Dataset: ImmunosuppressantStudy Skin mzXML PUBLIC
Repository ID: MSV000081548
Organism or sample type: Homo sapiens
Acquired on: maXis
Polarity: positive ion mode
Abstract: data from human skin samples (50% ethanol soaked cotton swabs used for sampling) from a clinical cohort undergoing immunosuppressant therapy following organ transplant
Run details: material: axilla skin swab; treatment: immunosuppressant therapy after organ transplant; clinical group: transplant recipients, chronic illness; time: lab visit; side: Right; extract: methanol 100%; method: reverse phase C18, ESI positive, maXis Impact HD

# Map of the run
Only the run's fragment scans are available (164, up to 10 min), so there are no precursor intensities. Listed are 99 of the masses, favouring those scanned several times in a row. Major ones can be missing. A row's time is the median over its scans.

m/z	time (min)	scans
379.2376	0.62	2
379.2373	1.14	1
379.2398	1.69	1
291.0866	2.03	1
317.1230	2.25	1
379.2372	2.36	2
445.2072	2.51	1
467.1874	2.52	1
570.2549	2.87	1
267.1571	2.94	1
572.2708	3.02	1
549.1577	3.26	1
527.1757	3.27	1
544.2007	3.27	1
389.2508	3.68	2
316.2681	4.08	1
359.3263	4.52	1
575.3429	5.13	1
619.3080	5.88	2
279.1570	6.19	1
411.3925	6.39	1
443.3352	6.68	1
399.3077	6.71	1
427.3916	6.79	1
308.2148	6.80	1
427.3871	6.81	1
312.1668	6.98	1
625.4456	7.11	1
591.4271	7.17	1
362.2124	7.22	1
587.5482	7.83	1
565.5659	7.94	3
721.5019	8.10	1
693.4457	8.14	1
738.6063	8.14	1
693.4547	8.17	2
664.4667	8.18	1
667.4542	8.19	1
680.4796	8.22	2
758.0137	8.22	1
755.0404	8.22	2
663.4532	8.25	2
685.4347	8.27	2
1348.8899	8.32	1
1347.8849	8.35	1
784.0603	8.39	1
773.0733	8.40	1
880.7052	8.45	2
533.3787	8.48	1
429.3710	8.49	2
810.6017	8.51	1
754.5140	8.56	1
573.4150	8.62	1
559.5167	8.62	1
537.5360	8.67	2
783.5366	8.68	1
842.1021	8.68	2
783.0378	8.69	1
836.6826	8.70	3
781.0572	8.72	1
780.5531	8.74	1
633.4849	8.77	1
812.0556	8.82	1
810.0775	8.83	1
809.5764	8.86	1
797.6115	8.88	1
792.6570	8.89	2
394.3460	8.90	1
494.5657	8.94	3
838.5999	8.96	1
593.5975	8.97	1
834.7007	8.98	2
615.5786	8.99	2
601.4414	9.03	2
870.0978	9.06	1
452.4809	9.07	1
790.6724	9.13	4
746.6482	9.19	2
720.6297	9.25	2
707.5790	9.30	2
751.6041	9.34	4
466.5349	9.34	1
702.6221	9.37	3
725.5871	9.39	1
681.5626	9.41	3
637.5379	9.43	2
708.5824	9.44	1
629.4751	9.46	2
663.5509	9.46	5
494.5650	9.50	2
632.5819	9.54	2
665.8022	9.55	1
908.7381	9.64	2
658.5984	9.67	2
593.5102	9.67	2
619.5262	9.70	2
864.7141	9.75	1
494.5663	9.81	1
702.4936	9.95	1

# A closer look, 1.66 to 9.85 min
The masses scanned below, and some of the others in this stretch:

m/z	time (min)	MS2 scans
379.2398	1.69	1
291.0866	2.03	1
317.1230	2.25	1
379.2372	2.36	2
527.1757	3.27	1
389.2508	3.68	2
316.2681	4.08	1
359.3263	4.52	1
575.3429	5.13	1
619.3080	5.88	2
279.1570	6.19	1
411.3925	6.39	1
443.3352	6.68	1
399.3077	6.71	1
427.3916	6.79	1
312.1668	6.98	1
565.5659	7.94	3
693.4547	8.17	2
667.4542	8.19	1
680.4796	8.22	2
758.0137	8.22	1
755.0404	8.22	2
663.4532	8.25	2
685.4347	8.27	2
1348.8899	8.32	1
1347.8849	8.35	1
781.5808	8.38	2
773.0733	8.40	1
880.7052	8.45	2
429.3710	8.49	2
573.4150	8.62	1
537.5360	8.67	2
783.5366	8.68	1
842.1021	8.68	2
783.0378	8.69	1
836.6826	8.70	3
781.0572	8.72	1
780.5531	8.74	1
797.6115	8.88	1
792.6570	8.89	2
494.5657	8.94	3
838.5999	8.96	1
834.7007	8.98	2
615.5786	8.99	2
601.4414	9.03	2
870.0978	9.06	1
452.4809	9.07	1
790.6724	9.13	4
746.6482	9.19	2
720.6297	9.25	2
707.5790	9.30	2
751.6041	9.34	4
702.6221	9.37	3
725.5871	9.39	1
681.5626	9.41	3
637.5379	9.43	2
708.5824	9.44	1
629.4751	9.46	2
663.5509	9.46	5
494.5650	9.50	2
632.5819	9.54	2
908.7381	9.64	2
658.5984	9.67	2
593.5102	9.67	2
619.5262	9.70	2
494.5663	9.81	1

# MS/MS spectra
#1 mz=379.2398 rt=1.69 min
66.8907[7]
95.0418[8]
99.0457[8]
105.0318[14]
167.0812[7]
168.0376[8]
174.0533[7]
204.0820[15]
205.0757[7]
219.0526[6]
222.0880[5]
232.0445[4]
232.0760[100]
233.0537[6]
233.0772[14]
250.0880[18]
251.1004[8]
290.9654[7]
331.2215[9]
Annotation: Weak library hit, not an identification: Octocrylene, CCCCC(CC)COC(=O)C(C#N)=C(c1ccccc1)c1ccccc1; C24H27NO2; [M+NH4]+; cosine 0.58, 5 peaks. No formula scored well.

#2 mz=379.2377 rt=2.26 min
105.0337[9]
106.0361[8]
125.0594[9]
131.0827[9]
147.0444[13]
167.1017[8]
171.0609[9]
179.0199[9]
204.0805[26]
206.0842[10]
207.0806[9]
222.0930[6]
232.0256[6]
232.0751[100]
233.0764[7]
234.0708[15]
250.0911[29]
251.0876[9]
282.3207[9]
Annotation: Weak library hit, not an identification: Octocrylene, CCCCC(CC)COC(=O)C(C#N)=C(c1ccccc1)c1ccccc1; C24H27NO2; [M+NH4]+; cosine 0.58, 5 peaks. No formula scored well.

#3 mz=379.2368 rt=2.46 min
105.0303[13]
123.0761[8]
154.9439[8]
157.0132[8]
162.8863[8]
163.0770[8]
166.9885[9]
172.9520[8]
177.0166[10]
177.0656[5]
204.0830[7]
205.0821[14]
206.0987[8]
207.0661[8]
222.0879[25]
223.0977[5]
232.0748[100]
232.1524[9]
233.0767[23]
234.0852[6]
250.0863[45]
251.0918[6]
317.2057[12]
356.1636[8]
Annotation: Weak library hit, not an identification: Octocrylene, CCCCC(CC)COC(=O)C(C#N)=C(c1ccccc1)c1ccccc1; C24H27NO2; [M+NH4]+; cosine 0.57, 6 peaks. No formula scored well.

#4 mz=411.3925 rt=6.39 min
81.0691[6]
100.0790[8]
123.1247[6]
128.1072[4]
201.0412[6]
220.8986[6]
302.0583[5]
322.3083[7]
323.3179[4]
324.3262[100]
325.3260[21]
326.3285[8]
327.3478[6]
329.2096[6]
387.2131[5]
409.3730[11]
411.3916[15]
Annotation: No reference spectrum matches. Ranked ion formulas (unconfirmed): C25H51N2O2+ 0.16. Small ions: 81.0691 C6H9+.

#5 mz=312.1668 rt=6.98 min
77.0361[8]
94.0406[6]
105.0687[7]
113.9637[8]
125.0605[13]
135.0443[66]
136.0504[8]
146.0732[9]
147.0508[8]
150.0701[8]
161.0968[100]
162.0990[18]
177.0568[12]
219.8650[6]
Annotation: Ion formula probably C20H23O3+. The selected precursor is its M+1 isotope peak.

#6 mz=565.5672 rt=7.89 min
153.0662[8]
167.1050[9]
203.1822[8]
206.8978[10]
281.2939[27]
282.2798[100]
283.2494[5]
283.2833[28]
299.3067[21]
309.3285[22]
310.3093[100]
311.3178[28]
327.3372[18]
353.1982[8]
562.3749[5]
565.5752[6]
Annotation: Likely N-[2-(hexadecanoylamino)ethyl]octadecanamide, CCCCCCCCCCCCCCCCCC(=O)NCCNC(=O)CCCCCCCCCCCCCCC or a close isomer (C36H72N2O2, [M+H]+). Class: Fatty Acyls.
Assigned peaks:
- m/z 281.2939 C18H37N2+
- m/z 282.2798 C18H36NO+
- m/z 299.3067 C18H39N2O+
- m/z 309.3285 C20H41N2+
- m/z 310.3093 C20H40NO+
- m/z 327.3372 C20H43N2O+

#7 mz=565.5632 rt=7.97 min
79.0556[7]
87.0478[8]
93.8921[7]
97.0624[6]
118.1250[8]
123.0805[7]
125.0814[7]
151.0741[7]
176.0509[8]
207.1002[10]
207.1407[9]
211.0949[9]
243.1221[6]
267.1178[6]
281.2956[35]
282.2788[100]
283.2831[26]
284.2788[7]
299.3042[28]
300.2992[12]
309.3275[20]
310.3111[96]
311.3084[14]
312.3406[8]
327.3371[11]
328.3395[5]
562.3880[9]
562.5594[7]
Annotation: Likely N-[2-(hexadecanoylamino)ethyl]octadecanamide, CCCCCCCCCCCCCCCCCC(=O)NCCNC(=O)CCCCCCCCCCCCCCC or a close isomer (C36H72N2O2, [M+H]+).
Assigned peaks:
- m/z 123.0805 C8H11O+
- m/z 281.2956 C18H37N2+
- m/z 282.2788 C18H36NO+
- m/z 299.3042 C18H39N2O+
- m/z 309.3275 C20H41N2+
- m/z 310.3111 C20H40NO+
- m/z 327.3371 C20H43N2O+

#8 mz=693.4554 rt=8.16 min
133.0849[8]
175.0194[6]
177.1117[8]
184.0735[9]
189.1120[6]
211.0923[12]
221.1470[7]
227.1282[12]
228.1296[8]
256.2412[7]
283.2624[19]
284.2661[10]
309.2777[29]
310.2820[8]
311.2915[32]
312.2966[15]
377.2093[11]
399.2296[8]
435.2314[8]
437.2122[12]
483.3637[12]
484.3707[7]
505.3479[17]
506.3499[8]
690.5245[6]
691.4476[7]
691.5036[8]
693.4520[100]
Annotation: The ion is C37H66NaO10+. A better scan would help confirm this.

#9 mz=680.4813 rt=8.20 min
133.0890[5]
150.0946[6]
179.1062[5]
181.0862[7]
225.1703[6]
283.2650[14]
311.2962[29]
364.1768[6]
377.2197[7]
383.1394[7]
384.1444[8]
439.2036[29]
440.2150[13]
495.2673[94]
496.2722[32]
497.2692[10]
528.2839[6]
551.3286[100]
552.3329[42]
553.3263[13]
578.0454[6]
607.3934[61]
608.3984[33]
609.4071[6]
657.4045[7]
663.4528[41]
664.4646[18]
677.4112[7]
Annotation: Likely Tris(2,4-di-tert-butylphenyl)phosphate, CC(C)(C)c1ccc(OP(=O)(Oc2ccc(C(C)(C)C)cc2C(C)(C)C)Oc2ccc(C(C)(C)C)cc2C(C)(C)C)c(C(C)(C)C)c1 (C42H63O4P, [M+NH4]+).
Chance of each structure for C42H63O4P [M+NH4]+:
- Tris(2,4-di-tert-butylphenyl)phosphate, CC(C)(C)c1ccc(OP(=O)(Oc2ccc(C(C)(C)C)cc2C(C)(C)C)Oc2ccc(C(C)(C)C)cc2C(C)(C)C)c(C(C)(C)C)c1 (77%)
- something else (23%)
Assigned peaks:
- m/z 383.1394 C22H24O4P+
- m/z 439.2036 C26H32O4P+
- m/z 495.2673 C30H40O4P+
- m/z 551.3286 C34H48O4P+
- m/z 607.3934 C38H56O4P+ loss of C4H11N
- m/z 608.3984 C38H57O4P+•
- m/z 609.4071 C38H58O4P+ loss of C4H9N
- m/z 663.4528 C42H64O4P+ loss of NH3
- m/z 664.4646 C42H65O4P+•

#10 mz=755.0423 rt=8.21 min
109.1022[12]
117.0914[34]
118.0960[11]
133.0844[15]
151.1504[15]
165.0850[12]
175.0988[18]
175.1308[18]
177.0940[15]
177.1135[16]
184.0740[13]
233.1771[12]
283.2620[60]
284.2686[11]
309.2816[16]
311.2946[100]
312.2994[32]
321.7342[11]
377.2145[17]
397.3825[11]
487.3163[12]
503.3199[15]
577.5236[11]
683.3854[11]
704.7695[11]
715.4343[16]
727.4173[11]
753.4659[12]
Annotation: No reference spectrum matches. No formula scored well. Small ions: 117.0914 C6H13O2+, 109.1022 C8H13+.

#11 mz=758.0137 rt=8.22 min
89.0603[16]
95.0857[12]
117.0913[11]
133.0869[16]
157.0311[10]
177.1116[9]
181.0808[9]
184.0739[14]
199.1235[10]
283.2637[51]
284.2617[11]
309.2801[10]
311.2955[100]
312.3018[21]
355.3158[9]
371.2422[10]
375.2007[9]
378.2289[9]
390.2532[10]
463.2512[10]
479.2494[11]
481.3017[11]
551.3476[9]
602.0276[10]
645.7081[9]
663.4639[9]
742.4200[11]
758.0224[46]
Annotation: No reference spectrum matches. No formula scored well. Small ions: 133.0869 C6H13O3+, 117.0913 C6H13O2+, 95.0857 C7H11+, 89.0603 C4H9O2+. Commonly read as 133.0869 (polyethylene glycol unit), 89.0603 (polyethylene glycol unit), though other structures fit.

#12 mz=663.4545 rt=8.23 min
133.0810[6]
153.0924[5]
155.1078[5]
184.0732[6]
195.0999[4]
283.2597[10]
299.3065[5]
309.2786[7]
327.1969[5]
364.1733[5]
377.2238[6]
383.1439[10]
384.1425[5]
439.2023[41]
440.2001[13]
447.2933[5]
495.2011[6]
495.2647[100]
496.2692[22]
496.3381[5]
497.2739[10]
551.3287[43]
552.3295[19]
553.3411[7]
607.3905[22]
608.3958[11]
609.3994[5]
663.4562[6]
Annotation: Appears at about the same time as scan 9, and the two masses fit one molecule, C42H63O4P, as [M+NH4]+ there and [M+H]+ here. Likely Tris(2,4-di-tert-butylphenyl)phosphate, CC(C)(C)c1ccc(OP(=O)(Oc2ccc(C(C)(C)C)cc2C(C)(C)C)Oc2ccc(C(C)(C)C)cc2C(C)(C)C)c(C(C)(C)C)c1 (C42H63O4P, [M+H]+).
Chance of each structure for C42H63O4P [M+H]+:
- Tris(2,4-di-tert-butylphenyl)phosphate, CC(C)(C)c1ccc(OP(=O)(Oc2ccc(C(C)(C)C)cc2C(C)(C)C)Oc2ccc(C(C)(C)C)cc2C(C)(C)C)c(C(C)(C)C)c1 (80%)
- something else (20%)
Assigned peaks:
- m/z 377.2238 C22H34O3P+
- m/z 439.2023 C26H32O4P+
- m/z 495.2647 C30H40O4P+
- m/z 551.3287 C34H48O4P+
- m/z 553.3411 C34H50O4P+
- m/z 607.3905 C38H56O4P+ loss of C4H8
- m/z 608.3958 C38H57O4P+•
- m/z 663.4562 C42H64O4P+ (precursor)

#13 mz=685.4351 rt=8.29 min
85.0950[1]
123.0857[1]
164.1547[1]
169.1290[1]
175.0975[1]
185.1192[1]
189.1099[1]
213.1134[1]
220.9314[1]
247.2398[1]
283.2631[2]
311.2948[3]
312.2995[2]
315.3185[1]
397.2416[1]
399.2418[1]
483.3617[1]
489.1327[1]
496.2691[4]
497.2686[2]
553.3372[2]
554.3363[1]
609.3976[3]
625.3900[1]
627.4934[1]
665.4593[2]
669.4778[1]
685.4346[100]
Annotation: Elutes with scan 9, and the two masses fit one molecule, C42H63O4P, as [M+NH4]+ there and [M+Na]+ here. So this ion is probably C42H63NaO4P+.

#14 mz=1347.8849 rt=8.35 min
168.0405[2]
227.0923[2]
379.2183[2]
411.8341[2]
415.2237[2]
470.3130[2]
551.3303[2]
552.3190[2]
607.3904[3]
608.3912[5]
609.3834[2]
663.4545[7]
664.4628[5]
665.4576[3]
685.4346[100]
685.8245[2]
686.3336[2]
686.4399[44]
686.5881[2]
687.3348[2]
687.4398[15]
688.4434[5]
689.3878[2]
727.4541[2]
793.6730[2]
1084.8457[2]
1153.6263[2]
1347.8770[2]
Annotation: Ion formula probably C84H126NaO8P2+. This ion alone may not settle the call. Some main peaks are unassigned, so the spectrum may be mixed.

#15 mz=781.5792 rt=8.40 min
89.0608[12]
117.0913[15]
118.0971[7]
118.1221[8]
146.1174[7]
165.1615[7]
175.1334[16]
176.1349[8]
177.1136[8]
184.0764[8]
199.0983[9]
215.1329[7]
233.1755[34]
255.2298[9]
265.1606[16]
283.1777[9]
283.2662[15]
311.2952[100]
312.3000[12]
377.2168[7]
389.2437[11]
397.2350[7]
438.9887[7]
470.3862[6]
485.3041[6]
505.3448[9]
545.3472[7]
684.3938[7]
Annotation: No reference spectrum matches. No formula scored well. Small ions: 118.1221 C6H16NO+, 117.0913 C6H13O2+, 89.0608 C4H9O2+.

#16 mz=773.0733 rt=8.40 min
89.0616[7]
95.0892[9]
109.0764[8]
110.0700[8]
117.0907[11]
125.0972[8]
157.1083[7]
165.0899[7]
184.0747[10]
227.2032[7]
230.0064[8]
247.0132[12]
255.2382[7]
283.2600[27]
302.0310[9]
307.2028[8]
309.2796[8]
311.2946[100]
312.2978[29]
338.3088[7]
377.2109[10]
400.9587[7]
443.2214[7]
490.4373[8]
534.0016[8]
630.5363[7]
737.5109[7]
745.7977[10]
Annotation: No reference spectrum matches. No formula scored well. Small ions: 125.0972 C8H13O+, 109.0764 C6H9N2+.

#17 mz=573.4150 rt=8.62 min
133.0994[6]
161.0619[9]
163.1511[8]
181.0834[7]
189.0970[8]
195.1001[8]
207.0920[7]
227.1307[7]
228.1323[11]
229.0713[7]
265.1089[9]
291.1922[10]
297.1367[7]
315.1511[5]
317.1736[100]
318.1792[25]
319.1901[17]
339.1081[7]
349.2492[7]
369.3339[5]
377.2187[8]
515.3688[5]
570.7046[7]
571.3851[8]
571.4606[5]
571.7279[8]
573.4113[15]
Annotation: Likely formula C33H58O6 ([M+Na]+, ion C33H58NaO6+). A better scan would help confirm this.
Assigned peaks:
- m/z 181.0834 C8H14NaO3+
- m/z 195.1001 C9H16NaO3+
- m/z 229.0713 C10H13O6+
- m/z 291.1922 C16H28NaO3+
- m/z 317.1736 C17H26NaO4+
- m/z 515.3688 C30H52NaO5+ loss of C3H6O
- m/z 573.4113 C33H58NaO6+ (precursor)

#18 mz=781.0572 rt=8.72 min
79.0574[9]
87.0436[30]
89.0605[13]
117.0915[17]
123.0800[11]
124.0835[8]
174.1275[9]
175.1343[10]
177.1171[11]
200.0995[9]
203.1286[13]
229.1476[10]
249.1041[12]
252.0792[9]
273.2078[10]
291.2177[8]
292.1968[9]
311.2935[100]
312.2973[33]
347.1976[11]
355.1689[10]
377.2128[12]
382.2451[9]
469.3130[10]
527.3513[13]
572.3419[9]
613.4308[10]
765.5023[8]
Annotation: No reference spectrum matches. No formula scored well. Small ions: 174.1275 C12H16N+, 117.0915 C6H13O2+, 89.0605 C4H9O2+, 87.0436 C4H7O2+.

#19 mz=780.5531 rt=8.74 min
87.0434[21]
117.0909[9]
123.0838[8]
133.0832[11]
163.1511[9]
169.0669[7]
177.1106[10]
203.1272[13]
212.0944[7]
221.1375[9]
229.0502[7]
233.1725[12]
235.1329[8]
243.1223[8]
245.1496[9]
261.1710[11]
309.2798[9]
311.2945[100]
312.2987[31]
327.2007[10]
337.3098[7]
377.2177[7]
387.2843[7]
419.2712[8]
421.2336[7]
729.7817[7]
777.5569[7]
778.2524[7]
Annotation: Ion formula probably C44H79NO8P+.
Assigned peaks:
- m/z 87.0434 C4H7O2+
- m/z 117.0909 C6H13O2+
- m/z 203.1272 C10H19O4+
- m/z 229.0502 C13H9O4+
- m/z 235.1329 C14H19O3+
- m/z 243.1223 C12H19O5+
- m/z 261.1710 C13H25O5+
- m/z 309.2798 C20H37O2+
- m/z 311.2945 C20H39O2+
- m/z 337.3098 C22H41O2+
- m/z 421.2336 C20H38O7P+

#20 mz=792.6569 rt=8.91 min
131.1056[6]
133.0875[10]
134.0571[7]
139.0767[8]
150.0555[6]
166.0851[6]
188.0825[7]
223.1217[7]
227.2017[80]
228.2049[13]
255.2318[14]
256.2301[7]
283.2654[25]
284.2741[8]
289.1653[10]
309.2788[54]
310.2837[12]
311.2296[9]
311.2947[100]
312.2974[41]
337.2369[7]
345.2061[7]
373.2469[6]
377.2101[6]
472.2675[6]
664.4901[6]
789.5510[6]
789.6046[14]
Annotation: [M+NH4]+ of C44H86O10; a weak lead is CCCCCCCCCCCCCCCCCC(=O)OCCOCCOCCOCCOCCOCCOCCOC(=O)CCCCCCCCCCC or something close to it. A better scan would help confirm this.
Assigned peaks:
- m/z 150.0555 C8H8NO2+
- m/z 227.2017 C14H27O2+
- m/z 255.2318 C16H31O2+
- m/z 289.1653 C14H25O6+
- m/z 309.2788 C20H37O2+
- m/z 311.2947 C20H39O2+
- m/z 337.2369 C20H33O4+
- m/z 345.2061 C21H29O4+

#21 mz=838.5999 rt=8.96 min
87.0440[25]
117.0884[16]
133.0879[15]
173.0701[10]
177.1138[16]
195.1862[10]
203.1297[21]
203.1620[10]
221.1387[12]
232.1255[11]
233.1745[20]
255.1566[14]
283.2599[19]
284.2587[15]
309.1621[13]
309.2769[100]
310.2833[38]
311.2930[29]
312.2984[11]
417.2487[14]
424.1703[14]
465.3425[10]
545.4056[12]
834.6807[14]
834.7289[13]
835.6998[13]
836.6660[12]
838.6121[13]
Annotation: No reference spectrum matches. No formula scored well. Small ions: 87.0440 C4H7O2+.

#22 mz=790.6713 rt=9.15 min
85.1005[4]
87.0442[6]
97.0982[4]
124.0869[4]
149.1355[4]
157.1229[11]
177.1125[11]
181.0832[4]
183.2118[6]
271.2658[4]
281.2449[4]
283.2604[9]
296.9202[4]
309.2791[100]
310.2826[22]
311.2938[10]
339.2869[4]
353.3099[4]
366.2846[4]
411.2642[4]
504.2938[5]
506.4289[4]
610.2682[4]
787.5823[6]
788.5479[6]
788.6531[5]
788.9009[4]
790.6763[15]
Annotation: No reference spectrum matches. No formula scored well. Small ions: 157.1229 C9H17O2+, 87.0442 C4H7O2+.

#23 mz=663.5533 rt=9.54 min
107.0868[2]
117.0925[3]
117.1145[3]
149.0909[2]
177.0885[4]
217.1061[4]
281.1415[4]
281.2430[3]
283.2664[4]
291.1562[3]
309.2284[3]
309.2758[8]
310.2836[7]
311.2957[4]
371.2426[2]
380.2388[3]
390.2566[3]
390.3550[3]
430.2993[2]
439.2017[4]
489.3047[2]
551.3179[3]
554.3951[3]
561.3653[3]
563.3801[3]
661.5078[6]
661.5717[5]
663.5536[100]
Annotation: Ion formula probably C41H75O6+. A better scan would help confirm this.

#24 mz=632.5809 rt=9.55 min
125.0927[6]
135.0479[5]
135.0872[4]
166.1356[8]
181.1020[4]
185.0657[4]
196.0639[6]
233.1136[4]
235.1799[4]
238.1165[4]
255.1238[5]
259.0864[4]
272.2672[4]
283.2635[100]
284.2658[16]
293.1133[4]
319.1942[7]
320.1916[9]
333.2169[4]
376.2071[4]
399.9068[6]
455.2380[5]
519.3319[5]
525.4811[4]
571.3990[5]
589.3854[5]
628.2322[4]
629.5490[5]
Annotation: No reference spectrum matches. Ranked ion formulas (unconfirmed): C37H78NO6+ 0.09.

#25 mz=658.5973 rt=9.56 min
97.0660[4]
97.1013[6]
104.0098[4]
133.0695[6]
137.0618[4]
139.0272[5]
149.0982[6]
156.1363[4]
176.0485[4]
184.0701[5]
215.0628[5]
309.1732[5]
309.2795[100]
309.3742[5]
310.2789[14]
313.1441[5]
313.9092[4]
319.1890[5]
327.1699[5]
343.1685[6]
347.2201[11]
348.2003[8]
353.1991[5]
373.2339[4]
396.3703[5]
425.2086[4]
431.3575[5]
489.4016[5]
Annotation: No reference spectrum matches. Ranked ion formulas (unconfirmed): C39H80NO6+ 0.58. The first would be C39H76O6 as [M+NH4]+. Under C39H80NO6+: fragments: 309.2795 C20H37O2+, 97.1013 C7H13+.

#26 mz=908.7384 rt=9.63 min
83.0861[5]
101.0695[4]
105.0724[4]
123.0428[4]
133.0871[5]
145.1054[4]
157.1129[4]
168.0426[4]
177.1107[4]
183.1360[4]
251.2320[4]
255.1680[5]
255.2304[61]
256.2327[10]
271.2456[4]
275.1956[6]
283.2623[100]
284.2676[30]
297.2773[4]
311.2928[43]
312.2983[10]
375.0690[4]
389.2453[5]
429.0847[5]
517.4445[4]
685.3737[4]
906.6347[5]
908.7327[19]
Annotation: Likely formula C50H98O12 ([M+NH4]+, ion C50H102NO12+).
Chance of each structure for C50H98O12 [M+NH4]+:
- CCCCCCCCCCCCCCCC(=O)OCCOCCOCCOCCOCCOCCOCCOCCOCCOC(=O)CCCCCCCCCCCCCCC (48%)
- something else (52%)
Assigned peaks:
- m/z 83.0861 C6H11+
- m/z 255.2304 C16H31O2+
- m/z 283.2623 C18H35O2+
- m/z 311.2928 C20H39O2+
- m/z 389.2453 C27H33O2+
- m/z 908.7327 C50H102NO12+ (precursor)

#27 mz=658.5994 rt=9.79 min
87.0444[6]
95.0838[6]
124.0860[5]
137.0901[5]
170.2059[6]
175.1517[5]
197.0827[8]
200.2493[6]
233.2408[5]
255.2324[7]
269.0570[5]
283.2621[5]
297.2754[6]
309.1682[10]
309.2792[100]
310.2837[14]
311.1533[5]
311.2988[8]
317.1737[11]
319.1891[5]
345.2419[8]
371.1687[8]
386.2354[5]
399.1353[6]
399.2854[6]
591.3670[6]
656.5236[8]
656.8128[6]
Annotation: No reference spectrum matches. Ranked ion formulas (unconfirmed): C39H80NO6+ 0.51. The first would be C39H76O6 as [M+NH4]+. Under C39H80NO6+: fragment formulas: 309.2792 C20H37O2+, 283.2621 C18H35O2+, 255.2324 C16H31O2+, 87.0444 C4H7O2+.

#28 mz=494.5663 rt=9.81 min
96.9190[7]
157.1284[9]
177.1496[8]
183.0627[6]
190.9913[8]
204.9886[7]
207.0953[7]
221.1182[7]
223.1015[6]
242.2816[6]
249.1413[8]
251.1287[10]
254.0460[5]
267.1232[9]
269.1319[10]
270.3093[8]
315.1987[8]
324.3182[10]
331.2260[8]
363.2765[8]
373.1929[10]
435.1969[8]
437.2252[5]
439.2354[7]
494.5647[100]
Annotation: Ion formula probably C34H72N+.

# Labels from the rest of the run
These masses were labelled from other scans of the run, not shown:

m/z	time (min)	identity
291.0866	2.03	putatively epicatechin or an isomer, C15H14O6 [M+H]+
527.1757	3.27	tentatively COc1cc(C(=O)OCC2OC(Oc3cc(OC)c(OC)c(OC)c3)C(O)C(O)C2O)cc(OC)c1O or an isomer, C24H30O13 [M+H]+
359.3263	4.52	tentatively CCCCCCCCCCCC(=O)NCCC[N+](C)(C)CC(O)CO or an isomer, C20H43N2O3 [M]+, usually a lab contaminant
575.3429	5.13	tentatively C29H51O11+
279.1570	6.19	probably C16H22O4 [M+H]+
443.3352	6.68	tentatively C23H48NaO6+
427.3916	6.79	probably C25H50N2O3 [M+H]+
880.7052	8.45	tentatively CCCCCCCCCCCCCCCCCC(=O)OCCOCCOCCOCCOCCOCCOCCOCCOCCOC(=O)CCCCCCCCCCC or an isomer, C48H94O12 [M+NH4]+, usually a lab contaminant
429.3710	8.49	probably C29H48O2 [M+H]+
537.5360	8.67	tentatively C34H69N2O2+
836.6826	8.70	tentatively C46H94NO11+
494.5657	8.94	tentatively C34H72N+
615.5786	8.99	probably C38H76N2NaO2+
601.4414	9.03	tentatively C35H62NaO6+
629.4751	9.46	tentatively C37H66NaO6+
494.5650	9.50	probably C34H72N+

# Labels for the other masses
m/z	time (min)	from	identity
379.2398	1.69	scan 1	unlabelled
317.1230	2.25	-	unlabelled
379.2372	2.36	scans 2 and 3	unlabelled
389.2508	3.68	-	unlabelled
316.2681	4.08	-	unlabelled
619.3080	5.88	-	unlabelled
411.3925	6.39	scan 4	unlabelled
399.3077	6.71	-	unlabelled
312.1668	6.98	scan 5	perhaps an isotope peak of C20H23O3+
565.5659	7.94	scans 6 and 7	likely N-[2-(hexadecanoylamino)ethyl]octadecanamide or an isomer, C36H72N2O2 [M+H]+, usually a lab contaminant
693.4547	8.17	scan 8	probably C37H66NaO10+
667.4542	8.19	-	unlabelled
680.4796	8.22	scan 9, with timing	probably [M+NH4]+ of the molecule that gives 663.4532 (likely Tris(2,4-di-tert-butylphenyl)phosphate), usually a lab contaminant
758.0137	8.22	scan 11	unlabelled
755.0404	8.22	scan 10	unlabelled
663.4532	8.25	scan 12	likely Tris(2,4-di-tert-butylphenyl)phosphate, C42H63O4P [M+H]+, usually a lab contaminant
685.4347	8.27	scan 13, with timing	probably [M+Na]+ of the molecule that gives 663.4532 (likely Tris(2,4-di-tert-butylphenyl)phosphate), usually a lab contaminant
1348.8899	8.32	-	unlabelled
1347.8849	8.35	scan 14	tentatively C84H126NaO8P2+ (the spectrum may be mixed)
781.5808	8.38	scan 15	unlabelled
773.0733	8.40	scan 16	unlabelled
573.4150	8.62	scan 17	probably C33H58O6 [M+Na]+
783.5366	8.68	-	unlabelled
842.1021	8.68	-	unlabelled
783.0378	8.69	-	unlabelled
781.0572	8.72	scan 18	unlabelled
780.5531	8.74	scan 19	tentatively C44H79NO8P+
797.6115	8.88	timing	probably [M+Na]+ of the molecule that gives 792.6570 (C44H86O10), usually a lab contaminant
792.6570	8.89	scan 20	tentatively CCCCCCCCCCCCCCCCCC(=O)OCCOCCOCCOCCOCCOCCOCCOC(=O)CCCCCCCCCCC or an isomer, C44H86O10 [M+NH4]+, usually a lab contaminant
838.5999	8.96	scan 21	unlabelled
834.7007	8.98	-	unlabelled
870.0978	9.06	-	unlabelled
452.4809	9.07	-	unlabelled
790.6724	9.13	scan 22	unlabelled
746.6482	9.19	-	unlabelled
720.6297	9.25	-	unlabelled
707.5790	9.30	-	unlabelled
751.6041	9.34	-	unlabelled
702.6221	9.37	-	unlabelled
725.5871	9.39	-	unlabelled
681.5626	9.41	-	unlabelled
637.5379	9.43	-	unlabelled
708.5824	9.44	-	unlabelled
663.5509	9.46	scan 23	tentatively C41H75O6+
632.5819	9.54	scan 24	unlabelled
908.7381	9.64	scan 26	probably C50H98O12 [M+NH4]+
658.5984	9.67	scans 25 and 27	unlabelled
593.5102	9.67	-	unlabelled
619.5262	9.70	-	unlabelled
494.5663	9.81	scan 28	tentatively C34H72N+

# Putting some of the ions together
- At 8.25 min, 3 masses probably come from one molecule, likely Tris(2,4-di-tert-butylphenyl)phosphate (C42H63O4P), usually a lab contaminant: 663.4532 [M+H]+, 685.4347 [M+Na]+ and 680.4796 [M+NH4]+.
- At 8.89 min, 2 masses probably come from one molecule, tentatively CCCCCCCCCCCCCCCCCC(=O)OCCOCCOCCOCCOCCOCCOCCOC(=O)CCCCCCCCCCC or an isomer (C44H86O10), usually a lab contaminant: 792.6570 [M+NH4]+ and 797.6115 [M+Na]+.